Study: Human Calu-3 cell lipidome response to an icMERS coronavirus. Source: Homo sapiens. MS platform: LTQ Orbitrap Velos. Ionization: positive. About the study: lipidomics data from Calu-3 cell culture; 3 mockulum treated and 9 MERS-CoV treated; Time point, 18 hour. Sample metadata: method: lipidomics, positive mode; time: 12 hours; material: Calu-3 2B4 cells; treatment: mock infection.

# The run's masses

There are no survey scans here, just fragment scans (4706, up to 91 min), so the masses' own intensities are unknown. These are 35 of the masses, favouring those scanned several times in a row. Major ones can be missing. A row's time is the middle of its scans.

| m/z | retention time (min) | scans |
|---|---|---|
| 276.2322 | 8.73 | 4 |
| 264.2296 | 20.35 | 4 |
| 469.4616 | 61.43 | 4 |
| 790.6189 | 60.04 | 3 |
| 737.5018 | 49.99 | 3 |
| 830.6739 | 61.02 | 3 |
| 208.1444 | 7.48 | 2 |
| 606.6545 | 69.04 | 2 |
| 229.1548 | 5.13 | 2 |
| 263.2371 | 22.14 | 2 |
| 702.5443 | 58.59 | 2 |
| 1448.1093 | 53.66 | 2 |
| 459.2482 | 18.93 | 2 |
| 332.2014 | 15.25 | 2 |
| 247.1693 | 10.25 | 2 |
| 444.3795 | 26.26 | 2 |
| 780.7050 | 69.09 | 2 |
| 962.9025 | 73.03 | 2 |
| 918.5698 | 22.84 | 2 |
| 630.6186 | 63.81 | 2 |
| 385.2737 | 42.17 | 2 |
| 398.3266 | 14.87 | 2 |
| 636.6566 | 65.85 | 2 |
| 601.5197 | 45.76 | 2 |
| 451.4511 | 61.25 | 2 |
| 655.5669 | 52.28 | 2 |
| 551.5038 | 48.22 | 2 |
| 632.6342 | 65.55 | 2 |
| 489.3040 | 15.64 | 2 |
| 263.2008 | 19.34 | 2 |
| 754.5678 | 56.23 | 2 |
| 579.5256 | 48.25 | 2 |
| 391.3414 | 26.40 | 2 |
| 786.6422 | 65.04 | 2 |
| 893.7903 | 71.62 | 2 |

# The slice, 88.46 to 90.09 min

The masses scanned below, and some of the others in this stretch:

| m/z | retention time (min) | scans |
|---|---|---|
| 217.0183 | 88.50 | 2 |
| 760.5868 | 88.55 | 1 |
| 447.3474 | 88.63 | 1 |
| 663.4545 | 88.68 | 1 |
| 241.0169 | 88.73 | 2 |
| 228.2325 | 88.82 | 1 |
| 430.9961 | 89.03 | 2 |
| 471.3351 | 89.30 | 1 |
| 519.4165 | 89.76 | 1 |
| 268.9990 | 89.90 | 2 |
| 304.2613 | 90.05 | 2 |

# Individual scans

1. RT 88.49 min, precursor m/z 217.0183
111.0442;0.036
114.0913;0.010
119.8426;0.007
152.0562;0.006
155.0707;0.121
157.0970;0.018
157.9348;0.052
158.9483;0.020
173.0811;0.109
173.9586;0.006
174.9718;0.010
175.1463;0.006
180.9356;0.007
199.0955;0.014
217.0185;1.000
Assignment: Small ions: 111.0442 C6H7O2+. No confident formula. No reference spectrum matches.

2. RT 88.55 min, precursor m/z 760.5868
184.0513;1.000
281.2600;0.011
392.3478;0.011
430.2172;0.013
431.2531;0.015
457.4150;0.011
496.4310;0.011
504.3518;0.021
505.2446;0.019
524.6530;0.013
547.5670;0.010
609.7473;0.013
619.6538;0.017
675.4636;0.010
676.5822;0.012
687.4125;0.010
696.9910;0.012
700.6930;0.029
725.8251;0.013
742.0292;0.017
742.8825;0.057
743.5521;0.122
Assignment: Best ion formula, uncertain: C42H83NO8P+. A better scan would help confirm this. (p = 0.83).
Assigned peaks: m/z 184.0513 C12H8O2+•

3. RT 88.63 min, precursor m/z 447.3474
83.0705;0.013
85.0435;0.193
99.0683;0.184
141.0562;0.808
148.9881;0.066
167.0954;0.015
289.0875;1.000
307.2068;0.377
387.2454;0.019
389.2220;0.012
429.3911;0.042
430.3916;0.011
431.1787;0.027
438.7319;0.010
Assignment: Best ion formula, uncertain: C28H47O4+. A better scan would help confirm this. Some main peaks are unassigned, so the spectrum may be mixed.

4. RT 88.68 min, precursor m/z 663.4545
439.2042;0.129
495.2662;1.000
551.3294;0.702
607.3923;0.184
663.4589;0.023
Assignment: Tentatively Tris(2,4-di-tert-butylphenyl)phosphate, CC(C)(C)c1ccc(OP(=O)(Oc2ccc(C(C)(C)C)cc2C(C)(C)C)Oc2ccc(C(C)(C)C)cc2C(C)(C)C)c(C(C)(C)C)c1 (C42H63O4P, [M+H]+). (p = 0.54). Class: Organic phosphoric acids and derivatives.
Assigned peaks: m/z 439.2042 C26H32O4P+ | m/z 495.2662 C30H40O4P+ | m/z 551.3294 C34H48O4P+ | m/z 607.3923 C38H56O4P+ loss of C4H8 | m/z 663.4589 precursor
Chance of each structure for C42H63O4P [M+H]+: Tris(2,4-di-tert-butylphenyl)phosphate, CC(C)(C)c1ccc(OP(=O)(Oc2ccc(C(C)(C)C)cc2C(C)(C)C)Oc2ccc(C(C)(C)C)cc2C(C)(C)C)c(C(C)(C)C)c1 (0.54) | tris(3,5-ditert-butylphenyl) phosphate, CC(C)(C)c1cc(OP(=O)(Oc2cc(C(C)(C)C)cc(C(C)(C)C)c2)Oc2cc(C(C)(C)C)cc(C(C)(C)C)c2)cc(C(C)(C)C)c1 (0.04) | not listed (0.42)

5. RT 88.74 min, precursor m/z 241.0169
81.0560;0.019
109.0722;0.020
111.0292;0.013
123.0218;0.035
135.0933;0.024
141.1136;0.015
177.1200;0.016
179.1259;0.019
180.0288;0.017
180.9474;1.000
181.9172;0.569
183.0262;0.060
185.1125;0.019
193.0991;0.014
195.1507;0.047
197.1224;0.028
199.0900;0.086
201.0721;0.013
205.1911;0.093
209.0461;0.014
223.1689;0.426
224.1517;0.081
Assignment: Likely inorganic or metal-containing ion. (p = 0.80)

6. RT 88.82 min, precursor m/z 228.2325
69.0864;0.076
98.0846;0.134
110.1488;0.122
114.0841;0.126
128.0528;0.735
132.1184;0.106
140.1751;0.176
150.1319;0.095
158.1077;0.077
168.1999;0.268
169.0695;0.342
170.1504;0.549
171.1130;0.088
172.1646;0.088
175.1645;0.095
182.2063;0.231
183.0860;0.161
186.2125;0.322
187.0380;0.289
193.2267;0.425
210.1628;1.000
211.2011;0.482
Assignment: Best ion formula, uncertain: C14H30NO+. This spectrum alone may not be enough to confirm it. Some main peaks are unassigned, so the spectrum may be mixed.

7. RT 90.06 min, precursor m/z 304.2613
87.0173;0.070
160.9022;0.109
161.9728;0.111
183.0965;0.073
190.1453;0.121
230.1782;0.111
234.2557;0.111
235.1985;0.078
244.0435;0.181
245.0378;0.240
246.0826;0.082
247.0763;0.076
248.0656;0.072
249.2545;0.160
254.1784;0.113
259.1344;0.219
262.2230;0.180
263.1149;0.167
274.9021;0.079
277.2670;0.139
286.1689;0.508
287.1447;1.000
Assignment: Ion formula C18H35NNaO+; adduct and structure open. Another ion of the same compound would help confirm this. Some main peaks are unassigned, so the spectrum may be mixed.

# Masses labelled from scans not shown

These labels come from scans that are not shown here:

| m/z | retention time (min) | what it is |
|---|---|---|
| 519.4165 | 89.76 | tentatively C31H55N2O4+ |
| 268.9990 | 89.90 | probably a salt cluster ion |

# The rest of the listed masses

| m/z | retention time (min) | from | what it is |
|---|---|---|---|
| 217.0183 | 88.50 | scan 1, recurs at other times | unknown (perhaps background, or a peak's tail) |
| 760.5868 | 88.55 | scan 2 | tentatively C42H83NO8P+ |
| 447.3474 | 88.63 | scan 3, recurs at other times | tentatively C28H47O4+ (the spectrum may be mixed) (perhaps background, or a peak's tail) |
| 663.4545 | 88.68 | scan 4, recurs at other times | tentatively Tris(2,4-di-tert-butylphenyl)phosphate, C42H63O4P [M+H]+, usually a lab contaminant (perhaps background, or a peak's tail) |
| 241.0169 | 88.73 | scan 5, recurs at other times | probably an inorganic or metal-containing ion (perhaps background, or a peak's tail) |
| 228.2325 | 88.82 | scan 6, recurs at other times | tentatively C14H30NO+ (the spectrum may be mixed) (perhaps background, or a peak's tail) |
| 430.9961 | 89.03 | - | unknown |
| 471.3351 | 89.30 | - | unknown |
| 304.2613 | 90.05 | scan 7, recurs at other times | probably C18H35NNaO+ (the spectrum may be mixed) (perhaps background, or a peak's tail) |